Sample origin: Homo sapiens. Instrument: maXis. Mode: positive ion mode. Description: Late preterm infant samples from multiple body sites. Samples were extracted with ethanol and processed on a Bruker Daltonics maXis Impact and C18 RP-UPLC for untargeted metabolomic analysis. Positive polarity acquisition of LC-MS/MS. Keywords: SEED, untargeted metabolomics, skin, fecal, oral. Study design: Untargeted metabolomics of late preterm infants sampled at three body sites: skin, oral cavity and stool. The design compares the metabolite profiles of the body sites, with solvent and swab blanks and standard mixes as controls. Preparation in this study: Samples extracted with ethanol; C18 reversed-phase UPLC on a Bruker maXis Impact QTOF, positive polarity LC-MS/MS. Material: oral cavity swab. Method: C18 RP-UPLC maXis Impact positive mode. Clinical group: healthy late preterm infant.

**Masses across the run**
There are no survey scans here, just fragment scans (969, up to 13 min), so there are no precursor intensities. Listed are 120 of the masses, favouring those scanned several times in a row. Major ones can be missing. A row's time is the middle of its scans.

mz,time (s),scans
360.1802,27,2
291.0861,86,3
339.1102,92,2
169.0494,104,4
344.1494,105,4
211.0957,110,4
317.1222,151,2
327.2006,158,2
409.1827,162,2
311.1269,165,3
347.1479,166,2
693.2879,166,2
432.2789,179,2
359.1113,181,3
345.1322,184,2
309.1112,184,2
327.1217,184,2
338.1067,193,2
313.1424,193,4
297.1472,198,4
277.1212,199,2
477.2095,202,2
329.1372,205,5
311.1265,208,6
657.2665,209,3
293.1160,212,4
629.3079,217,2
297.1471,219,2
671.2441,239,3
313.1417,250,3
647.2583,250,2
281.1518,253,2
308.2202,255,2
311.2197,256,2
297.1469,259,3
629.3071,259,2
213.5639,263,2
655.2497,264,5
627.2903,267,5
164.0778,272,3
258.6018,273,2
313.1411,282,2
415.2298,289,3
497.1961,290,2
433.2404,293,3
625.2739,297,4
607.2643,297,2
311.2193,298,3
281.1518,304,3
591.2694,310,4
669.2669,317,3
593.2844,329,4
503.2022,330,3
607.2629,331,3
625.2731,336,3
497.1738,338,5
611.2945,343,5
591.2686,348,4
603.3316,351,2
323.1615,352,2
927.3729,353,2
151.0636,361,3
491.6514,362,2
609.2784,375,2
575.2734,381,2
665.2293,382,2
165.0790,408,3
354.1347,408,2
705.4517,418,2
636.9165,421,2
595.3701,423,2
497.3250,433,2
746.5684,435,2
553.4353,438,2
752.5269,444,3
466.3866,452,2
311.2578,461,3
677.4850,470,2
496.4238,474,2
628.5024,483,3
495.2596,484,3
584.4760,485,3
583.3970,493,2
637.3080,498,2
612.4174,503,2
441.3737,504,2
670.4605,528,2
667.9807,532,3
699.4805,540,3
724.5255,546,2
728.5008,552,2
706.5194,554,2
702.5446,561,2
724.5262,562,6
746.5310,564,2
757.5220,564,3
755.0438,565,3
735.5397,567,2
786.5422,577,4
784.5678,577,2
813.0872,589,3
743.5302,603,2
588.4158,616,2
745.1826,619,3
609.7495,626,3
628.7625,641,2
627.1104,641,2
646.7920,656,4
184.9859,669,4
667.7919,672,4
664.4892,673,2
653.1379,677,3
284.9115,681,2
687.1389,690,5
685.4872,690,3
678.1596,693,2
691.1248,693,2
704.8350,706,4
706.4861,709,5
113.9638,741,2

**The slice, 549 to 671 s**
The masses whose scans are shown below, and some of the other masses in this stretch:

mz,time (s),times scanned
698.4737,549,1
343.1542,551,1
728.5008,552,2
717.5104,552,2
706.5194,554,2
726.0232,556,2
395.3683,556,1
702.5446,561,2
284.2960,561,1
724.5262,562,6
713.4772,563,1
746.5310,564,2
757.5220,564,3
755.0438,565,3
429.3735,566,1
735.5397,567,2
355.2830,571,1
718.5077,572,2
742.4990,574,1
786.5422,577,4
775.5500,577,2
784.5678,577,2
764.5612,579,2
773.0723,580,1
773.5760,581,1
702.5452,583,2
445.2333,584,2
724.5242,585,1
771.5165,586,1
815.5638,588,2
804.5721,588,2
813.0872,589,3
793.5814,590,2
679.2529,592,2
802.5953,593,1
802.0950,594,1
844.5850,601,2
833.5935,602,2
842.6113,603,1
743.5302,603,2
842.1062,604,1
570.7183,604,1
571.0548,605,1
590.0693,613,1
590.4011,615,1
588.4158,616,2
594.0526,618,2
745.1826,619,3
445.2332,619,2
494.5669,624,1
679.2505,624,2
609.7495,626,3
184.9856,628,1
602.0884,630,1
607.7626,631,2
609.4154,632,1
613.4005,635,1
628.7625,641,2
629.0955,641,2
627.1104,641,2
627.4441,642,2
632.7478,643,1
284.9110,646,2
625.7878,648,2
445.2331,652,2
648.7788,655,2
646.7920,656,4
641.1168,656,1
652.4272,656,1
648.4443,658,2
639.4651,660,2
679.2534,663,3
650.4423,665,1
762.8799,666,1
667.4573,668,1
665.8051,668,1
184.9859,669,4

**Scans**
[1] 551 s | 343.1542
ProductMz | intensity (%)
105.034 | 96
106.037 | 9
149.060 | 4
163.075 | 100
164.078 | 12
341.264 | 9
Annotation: [M+H]+ of C20H22O5; best candidate, uncertain: Di(propylene glycol) dibenzoate, CC(COCC(C)OC(=O)c1ccccc1)OC(=O)c1ccccc1.
Possible structures for C20H22O5 [M+H]+ (probability):
Di(propylene glycol) dibenzoate, CC(COCC(C)OC(=O)c1ccccc1)OC(=O)c1ccccc1, p=0.61
2-(2-benzoyloxypropoxy)propyl benzoate, CC(COC(=O)c1ccccc1)OCC(C)OC(=O)c1ccccc1, p=0.11
3-(3-benzoyloxypropoxy)propyl benzoate, O=C(OCCCOCCCOC(=O)c1ccccc1)c1ccccc1, p=0.10
2-(1-benzoyloxypropan-2-yloxy)propyl benzoate, CC(COC(=O)c1ccccc1)OC(C)COC(=O)c1ccccc1, p=0.09
other, p=0.09
Annotated peaks:
105.034 C7H5O+
163.075 C10H11O2+

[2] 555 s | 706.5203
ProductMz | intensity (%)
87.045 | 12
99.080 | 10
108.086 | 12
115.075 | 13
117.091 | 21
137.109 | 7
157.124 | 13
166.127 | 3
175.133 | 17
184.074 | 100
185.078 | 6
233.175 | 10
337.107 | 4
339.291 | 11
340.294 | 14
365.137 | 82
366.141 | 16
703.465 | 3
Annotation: Low-mass fragments fit 157.124 C9H17O2+, 137.109 C8H13N2+, 87.045 C4H7O2+. No formula scored well. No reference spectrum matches.

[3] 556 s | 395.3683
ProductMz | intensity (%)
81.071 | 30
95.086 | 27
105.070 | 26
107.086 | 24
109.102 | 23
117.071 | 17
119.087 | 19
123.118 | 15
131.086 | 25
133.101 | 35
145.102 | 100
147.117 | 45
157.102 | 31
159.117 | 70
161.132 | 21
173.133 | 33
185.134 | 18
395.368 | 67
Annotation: Ion C29H47+, likely [M+H-2H2O]+ of C29H50O2; structure open. Class: Steroids and steroid derivatives.
Annotated peaks:
81.071 C6H9+
95.086 C7H11+
105.070 C8H9+
107.086 C8H11+
109.102 C8H13+
117.071 C9H9+
119.087 C9H11+
123.118 C9H15+
131.086 C10H11+
133.101 C10H13+
145.102 C11H13+
147.117 C11H15+
157.102 C12H13+
159.117 C12H15+
161.132 C12H17+
173.133 C13H17+
185.134 C14H17+
395.368 C29H47+ (precursor)

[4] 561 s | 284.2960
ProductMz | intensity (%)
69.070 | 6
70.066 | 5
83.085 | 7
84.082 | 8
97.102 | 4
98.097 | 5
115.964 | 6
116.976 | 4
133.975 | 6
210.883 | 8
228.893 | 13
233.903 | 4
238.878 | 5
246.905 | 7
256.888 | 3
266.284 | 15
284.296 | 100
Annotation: Ion C18H38NO+, likely [M+H]+ of C18H37NO; structure open.

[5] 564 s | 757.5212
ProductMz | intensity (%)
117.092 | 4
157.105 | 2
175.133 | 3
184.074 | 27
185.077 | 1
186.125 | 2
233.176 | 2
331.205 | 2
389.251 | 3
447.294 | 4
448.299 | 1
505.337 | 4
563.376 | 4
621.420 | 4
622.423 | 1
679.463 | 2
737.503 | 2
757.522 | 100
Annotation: Tentative composition C42H75N2NaO6P+. Another ion of the same compound would help confirm this.
Annotated peaks:
117.092 C6H13O2+
175.133 C9H19O3+
186.125 C11H17NNa+
757.522 C42H75N2NaO6P+ (precursor)

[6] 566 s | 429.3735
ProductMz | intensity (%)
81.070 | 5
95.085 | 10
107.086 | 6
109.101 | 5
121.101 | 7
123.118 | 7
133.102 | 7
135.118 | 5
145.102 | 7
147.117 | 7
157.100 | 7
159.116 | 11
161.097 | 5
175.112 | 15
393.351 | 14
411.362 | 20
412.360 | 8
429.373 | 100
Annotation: [M+H]+ of C29H48O2; a weak lead is CCC(CCC(C)C1CCC2C3C(=O)C=C4CC(O)CCC4(C)C3CCC12C)C(C)C or something close to it. Class: Steroids and steroid derivatives.
Possible structures for C29H48O2 [M+H]+ (probability):
CCC(CCC(C)C1CCC2C3C(=O)C=C4CC(O)CCC4(C)C3CCC12C)C(C)C, p=0.24
6alpha-hydroxystigmast-4-en-3-one, CCC(CCC(C)C1CCC2C3CC(O)C4=CC(=O)CCC4(C)C3CCC12C)C(C)C, p=0.10
CCC(CCC(C)C1CCC2C3C(C=O)=C4CC(O)CCC4(C)C3CCC12C)C(C)C, p=0.05
other, p=0.61
Annotated peaks:
81.070 C6H9+
95.085 C7H11+
107.086 C8H11+
109.101 C8H13+
121.101 C9H13+
123.118 C9H15+
133.102 C10H13+
135.118 C10H15+
145.102 C11H13+
147.117 C11H15+
157.100 C12H13+
159.116 C12H15+
161.097 C11H13O+
175.112 C12H15O+
393.351 C29H45+
411.362 C29H47O+
429.373 C29H49O2+ (precursor)

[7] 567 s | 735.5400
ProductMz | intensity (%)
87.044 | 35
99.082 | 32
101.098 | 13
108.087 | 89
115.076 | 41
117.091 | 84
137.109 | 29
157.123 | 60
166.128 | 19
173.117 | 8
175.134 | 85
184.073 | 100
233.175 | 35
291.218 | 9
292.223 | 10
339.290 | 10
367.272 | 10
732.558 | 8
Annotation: Tentative composition C42H76N2O6P+. A better scan would help confirm this.
Annotated peaks:
87.044 C4H7O2+
99.082 C6H11O+
115.076 C6H11O2+
117.091 C6H13O2+
157.123 C9H17O2+
173.117 C9H17O3+

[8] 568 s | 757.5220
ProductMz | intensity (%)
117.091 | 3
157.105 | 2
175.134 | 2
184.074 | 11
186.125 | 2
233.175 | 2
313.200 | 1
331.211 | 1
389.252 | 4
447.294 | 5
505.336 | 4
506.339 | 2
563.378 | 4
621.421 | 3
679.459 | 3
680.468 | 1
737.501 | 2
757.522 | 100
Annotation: Tentative composition C42H75N2NaO6P+. Another ion of the same compound would help confirm this.
Annotated peaks:
117.091 C6H13O2+
186.125 C11H17NNa+
757.522 C42H75N2NaO6P+ (precursor)

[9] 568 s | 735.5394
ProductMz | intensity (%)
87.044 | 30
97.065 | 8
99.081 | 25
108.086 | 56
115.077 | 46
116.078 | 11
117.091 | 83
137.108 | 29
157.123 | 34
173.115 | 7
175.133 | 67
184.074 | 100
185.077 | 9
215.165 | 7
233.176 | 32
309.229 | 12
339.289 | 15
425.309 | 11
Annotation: Tentative composition C42H76N2O6P+. A better scan would help confirm this.
Annotated peaks:
87.044 C4H7O2+
97.065 C6H9O+
99.081 C6H11O+
115.077 C6H11O2+
117.091 C6H13O2+
157.123 C9H17O2+
173.115 C9H17O3+
175.133 C9H19O3+

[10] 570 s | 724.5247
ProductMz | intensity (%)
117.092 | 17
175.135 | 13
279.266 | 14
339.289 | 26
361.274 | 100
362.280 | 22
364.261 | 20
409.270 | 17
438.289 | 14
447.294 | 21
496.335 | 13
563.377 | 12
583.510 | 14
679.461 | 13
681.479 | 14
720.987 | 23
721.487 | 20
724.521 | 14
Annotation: Tentative composition C41H75NO7P+. Class: Glycerophospholipids.
Annotated peaks:
117.092 C6H13O2+
279.266 C19H35O+
339.289 C21H39O3+
361.274 C23H37O3+
409.270 C20H42O6P+
496.335 C24H51NO7P+
583.510 C39H67O3+
679.461 C39H68O7P+
681.479 C39H70O7P+
724.521 C41H75NO7P+ (precursor)

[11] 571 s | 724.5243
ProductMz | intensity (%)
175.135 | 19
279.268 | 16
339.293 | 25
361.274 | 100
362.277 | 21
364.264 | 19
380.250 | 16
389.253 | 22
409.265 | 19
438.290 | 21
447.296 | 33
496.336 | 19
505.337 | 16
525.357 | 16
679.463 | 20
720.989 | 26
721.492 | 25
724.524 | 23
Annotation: Tentative composition C41H75NO7P+.
Annotated peaks:
279.268 C19H35O+
361.274 C23H37O3+
496.336 C24H51NO7P+
679.463 C39H68O7P+
724.524 C41H75NO7P+ (precursor)

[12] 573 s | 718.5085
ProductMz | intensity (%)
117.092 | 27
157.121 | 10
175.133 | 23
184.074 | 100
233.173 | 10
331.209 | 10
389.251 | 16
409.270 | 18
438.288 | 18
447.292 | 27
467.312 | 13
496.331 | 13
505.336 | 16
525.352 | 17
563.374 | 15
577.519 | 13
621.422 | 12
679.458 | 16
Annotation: Tentative composition C42H73NO6P+. Another ion of the same compound would help confirm this.
Annotated peaks:
117.092 C6H13O2+
157.121 C9H17O2+
175.133 C9H19O3+
389.251 C27H33O2+
621.422 C36H62O6P+

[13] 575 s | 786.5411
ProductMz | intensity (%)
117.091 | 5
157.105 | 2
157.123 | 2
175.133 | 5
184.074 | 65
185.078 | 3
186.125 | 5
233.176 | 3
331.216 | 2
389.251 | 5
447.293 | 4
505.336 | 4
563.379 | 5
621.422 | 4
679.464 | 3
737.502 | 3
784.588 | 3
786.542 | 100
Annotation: Tentative composition C44H78NNaO7P+. Another ion of the same compound would help confirm this.
Annotated peaks:
117.091 C6H13O2+
175.133 C9H19O3+
186.125 C11H17NNa+
233.176 C12H25O4+
786.542 C44H78NNaO7P+ (precursor)

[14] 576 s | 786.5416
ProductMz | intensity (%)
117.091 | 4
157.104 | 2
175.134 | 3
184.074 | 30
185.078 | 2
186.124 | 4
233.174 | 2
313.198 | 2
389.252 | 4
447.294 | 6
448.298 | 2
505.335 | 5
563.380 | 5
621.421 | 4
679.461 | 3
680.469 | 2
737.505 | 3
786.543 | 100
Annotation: Tentative composition C44H78NNaO7P+. Another ion of the same compound would help confirm this.
Annotated peaks:
117.091 C6H13O2+
175.134 C9H19O3+
186.124 C11H17NNa+
233.174 C12H25O4+
786.543 C44H78NNaO7P+ (precursor)

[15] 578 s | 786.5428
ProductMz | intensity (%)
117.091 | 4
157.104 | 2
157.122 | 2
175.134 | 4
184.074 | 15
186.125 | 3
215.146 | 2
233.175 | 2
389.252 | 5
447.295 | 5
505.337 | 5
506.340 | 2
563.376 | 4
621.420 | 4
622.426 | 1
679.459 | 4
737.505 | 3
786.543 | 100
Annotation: Tentative composition C44H78NNaO7P+. Another ion of the same compound would help confirm this.
Annotated peaks:
117.091 C6H13O2+
157.122 C9H17O2+
175.134 C9H19O3+
186.125 C11H17NNa+
233.175 C12H25O4+
786.543 C44H78NNaO7P+ (precursor)

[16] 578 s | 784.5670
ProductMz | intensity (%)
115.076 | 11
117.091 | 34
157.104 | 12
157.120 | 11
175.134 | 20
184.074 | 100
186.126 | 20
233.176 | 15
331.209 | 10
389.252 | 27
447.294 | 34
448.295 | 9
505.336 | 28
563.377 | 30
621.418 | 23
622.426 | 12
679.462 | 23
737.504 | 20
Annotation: Tentative composition C44H83NO6PS+. A better scan would help confirm this.
Possible structures for C44H83NO6PS [M]+ (probability):
arachidonoyl monothiophosphatidylcholine, CCCCCC=CCC=CCC=CCC=CCCCC(=O)SC(COCCCCCCCCCCCCCCCC)COP(=O)(O)OCC[N+](C)(C)C, p=0.27
other, p=0.73
Annotated peaks:
115.076 C6H11O2+
117.091 C6H13O2+
157.104 C9H17S+
175.134 C9H19O3+
186.126 C13H16N+
389.252 C24H37O2S+
447.294 C27H43O3S+

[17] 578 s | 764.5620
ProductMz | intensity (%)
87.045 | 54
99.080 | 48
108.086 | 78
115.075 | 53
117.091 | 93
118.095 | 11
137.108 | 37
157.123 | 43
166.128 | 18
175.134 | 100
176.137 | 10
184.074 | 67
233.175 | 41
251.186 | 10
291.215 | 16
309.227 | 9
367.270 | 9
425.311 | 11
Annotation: Level 3: PC O-36:6 | C44H78NO7P | [M+H]+.
Annotated peaks:
87.045 C4H7O2+
99.080 C6H11O+
115.075 C6H11O2+
117.091 C6H13O2+
157.123 C9H17O2+
175.134 C9H19O3+
233.175 C12H25O4+

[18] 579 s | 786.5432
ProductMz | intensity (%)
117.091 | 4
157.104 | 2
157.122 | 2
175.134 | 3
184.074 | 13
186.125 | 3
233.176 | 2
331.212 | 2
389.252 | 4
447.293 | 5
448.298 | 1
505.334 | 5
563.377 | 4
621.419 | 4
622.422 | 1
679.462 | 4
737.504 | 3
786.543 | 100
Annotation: Appears at about the same time as scan 17, and the two masses fit one molecule, C44H78NO7P, as [M+H]+ there and [M+Na]+ here. That would make the ion C44H78NNaO7P+.
Annotated peaks:
117.091 C6H13O2+
157.122 C9H17O2+
175.134 C9H19O3+
186.125 C11H17NNa+
233.176 C12H25O4+
786.543 C44H78NNaO7P+ (precursor)

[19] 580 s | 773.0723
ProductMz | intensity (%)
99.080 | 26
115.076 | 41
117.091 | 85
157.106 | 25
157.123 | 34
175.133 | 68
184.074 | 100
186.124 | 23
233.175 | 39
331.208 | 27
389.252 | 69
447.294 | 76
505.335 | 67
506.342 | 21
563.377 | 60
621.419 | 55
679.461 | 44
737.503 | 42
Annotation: No formula scored well. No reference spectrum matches.

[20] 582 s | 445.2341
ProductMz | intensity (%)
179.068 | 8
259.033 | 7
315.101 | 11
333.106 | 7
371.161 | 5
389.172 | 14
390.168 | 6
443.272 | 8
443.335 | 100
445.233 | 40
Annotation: Tentative composition C20H39NaO7P+. Much of the strong signal is not assigned to this ion.

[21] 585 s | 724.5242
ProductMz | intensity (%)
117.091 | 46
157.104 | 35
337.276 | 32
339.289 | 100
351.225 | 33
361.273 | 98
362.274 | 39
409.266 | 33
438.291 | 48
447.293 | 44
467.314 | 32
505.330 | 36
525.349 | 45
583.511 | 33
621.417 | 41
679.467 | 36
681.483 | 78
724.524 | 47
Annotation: Tentative composition C41H75NO7P+. A better scan would help confirm this.
Annotated peaks:
117.091 C6H13O2+
339.289 C21H39O3+
361.273 C23H37O3+
409.266 C20H42O6P+
467.314 C23H48O7P+
505.330 C26H50O7P+
583.511 C39H67O3+
679.467 C39H68O7P+
681.483 C39H70O7P+
724.524 C41H75NO7P+ (precursor)

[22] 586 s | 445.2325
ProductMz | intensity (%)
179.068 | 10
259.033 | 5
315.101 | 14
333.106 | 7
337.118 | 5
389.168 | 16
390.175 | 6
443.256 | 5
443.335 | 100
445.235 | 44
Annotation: Tentative composition C20H39NaO7P+. Much of the strong signal is not assigned to this ion.

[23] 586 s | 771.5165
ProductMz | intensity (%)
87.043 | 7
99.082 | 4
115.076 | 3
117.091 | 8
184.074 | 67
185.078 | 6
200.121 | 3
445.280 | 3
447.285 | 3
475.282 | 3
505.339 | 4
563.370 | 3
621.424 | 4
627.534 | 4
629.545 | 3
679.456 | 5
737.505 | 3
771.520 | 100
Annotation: Low-mass fragments fit 99.082 C6H11O+, 87.043 C4H7O2+. No formula scored well. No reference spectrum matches.

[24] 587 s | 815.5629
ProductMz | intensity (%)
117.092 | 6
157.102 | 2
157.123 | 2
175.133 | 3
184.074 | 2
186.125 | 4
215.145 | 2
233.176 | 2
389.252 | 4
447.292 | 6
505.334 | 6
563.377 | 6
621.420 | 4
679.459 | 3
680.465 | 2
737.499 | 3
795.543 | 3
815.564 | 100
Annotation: Tentative composition C46H81NaO8P+. Another ion of the same compound would help confirm this.
Annotated peaks:
117.092 C6H13O2+
157.102 C12H13+
157.123 C9H17O2+
175.133 C9H19O3+
215.145 C15H19O+
233.176 C12H25O4+
563.377 C31H57NaO5P+
815.564 C46H81NaO8P+ (precursor)

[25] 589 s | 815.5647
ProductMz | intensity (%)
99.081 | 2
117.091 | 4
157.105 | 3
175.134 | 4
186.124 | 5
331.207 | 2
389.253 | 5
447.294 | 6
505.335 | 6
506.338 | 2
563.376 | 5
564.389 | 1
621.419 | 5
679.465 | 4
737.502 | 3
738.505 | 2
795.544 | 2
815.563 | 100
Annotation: Tentative composition C46H81NaO8P+. Another ion of the same compound would help confirm this.
Annotated peaks:
99.081 C6H11O+
117.091 C6H13O2+
175.134 C9H19O3+
505.335 C28H51NaO4P+
737.502 C40H75NaO8P+
815.563 C46H81NaO8P+ (precursor)

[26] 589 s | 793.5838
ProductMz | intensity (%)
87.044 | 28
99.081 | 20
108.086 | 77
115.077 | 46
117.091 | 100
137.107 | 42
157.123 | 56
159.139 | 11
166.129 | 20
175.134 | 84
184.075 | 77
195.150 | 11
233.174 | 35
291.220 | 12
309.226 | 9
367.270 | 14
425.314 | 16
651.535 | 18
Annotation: Low-mass fragments fit 115.077 C6H11O2+, 87.044 C4H7O2+. No formula scored well. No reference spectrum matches.

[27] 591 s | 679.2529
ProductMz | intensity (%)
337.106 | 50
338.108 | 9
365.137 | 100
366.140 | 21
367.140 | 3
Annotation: Tentative formulas, best first: C40H39O10+ 0.13. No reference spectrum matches.

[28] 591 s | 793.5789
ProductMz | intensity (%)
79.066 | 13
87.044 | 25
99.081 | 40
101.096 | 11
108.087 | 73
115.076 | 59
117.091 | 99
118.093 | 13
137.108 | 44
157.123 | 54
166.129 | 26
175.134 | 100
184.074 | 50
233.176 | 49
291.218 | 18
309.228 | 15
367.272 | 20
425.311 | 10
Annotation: Low-mass fragments fit 137.108 C8H13N2+, 87.044 C4H7O2+. No formula scored well. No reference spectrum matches.

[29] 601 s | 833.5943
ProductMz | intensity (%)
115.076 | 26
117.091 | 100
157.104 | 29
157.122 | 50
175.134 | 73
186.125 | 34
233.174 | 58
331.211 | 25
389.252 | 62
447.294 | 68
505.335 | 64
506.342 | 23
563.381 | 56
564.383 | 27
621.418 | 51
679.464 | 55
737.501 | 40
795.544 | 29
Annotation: No formula scored well. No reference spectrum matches.

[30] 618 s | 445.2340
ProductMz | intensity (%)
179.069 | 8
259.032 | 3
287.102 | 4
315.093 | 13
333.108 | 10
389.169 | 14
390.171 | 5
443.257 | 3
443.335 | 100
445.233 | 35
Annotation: Tentative composition C20H39NaO7P+. Much of the strong signal is not assigned to this ion.

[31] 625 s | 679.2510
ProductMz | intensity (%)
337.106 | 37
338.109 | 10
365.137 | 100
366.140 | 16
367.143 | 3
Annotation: Tentative formulas, best first: C40H39O10+ 0.08. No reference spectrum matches.

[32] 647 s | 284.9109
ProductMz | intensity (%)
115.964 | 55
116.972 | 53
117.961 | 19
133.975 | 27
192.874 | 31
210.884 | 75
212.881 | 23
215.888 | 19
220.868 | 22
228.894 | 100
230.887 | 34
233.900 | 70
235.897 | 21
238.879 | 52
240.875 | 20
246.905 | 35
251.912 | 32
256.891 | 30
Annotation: Likely inorganic or metal-containing ion.

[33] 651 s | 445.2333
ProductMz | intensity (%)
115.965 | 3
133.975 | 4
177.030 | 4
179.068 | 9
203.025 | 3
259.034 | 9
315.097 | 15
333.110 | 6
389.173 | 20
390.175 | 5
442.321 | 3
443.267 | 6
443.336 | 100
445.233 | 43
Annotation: Tentative composition C20H39NaO7P+.

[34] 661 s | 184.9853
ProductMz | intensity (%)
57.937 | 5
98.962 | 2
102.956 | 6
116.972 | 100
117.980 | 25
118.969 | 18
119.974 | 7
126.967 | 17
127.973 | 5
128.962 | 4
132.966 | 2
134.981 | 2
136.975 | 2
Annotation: Likely inorganic or metal-containing ion.

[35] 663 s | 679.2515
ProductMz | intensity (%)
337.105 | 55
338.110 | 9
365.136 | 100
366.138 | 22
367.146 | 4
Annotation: Tentative formulas, best first: C40H39O10+ 0.15. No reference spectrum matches.

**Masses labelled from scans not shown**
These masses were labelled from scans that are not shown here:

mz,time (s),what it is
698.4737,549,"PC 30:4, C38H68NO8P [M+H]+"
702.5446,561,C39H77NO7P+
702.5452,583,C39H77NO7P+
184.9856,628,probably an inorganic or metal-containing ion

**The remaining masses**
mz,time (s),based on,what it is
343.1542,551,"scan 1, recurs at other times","tentatively Di(propylene glycol) dibenzoate, C20H22O5 [M+H]+, usually a lab contaminant (perhaps background, or a peak's tail)"
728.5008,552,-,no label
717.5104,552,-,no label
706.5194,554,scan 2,no label
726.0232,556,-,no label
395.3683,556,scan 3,probably C29H50O2 [M+H-2H2O]+
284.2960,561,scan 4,probably C18H37NO [M+H]+
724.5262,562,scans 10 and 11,tentatively C41H75NO7P+
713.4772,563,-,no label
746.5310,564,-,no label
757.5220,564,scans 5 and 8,tentatively C42H75N2NaO6P+
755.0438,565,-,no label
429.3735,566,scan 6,"tentatively CCC(CCC(C)C1CCC2C3C(=O)C=C4CC(O)CCC4(C)C3CCC12C)C(C)C or an isomer, C29H48O2 [M+H]+"
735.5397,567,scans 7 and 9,tentatively C42H76N2O6P+
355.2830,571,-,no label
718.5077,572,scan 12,tentatively C42H73NO6P+
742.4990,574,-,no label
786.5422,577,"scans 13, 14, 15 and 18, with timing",probably [M+Na]+ of the molecule that gives 764.5612 (PC O-36:6)
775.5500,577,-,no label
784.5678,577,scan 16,tentatively C44H83NO6PS+
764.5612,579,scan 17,"PC O-36:6, C44H78NO7P [M+H]+"
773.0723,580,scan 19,no label
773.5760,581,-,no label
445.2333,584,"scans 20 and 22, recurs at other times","tentatively C20H39NaO7P+ (the spectrum may be mixed) (perhaps background, or a peak's tail)"
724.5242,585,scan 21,tentatively C41H75NO7P+
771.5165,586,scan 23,no label
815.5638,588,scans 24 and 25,tentatively C46H81NaO8P+
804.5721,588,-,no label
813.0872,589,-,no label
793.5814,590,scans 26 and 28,no label
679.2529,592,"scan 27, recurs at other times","no label (perhaps background, or a peak's tail)"
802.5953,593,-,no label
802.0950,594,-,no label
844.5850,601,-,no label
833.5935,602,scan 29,no label
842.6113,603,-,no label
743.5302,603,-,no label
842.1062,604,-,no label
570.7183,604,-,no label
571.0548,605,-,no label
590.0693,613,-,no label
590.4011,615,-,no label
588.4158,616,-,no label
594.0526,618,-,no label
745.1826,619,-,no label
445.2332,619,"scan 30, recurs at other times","tentatively C20H39NaO7P+ (the spectrum may be mixed) (perhaps background, or a peak's tail)"
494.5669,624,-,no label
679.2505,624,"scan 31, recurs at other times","no label (perhaps background, or a peak's tail)"
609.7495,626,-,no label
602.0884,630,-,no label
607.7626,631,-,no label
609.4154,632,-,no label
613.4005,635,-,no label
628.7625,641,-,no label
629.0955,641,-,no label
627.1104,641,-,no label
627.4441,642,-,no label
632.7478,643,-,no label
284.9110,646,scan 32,probably an inorganic or metal-containing ion
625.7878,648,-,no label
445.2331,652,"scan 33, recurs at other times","tentatively C20H39NaO7P+ (perhaps background, or a peak's tail)"
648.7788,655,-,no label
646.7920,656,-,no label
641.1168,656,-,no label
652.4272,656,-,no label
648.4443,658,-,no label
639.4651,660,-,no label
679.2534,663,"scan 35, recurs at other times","no label (perhaps background, or a peak's tail)"
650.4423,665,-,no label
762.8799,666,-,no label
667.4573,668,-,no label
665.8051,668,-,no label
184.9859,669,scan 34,probably an inorganic or metal-containing ion

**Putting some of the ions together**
- At 579 s, 2 masses probably come from one molecule, PC O-36:6 (C44H78NO7P): 764.5612 [M+H]+ and 786.5422 [M+Na]+.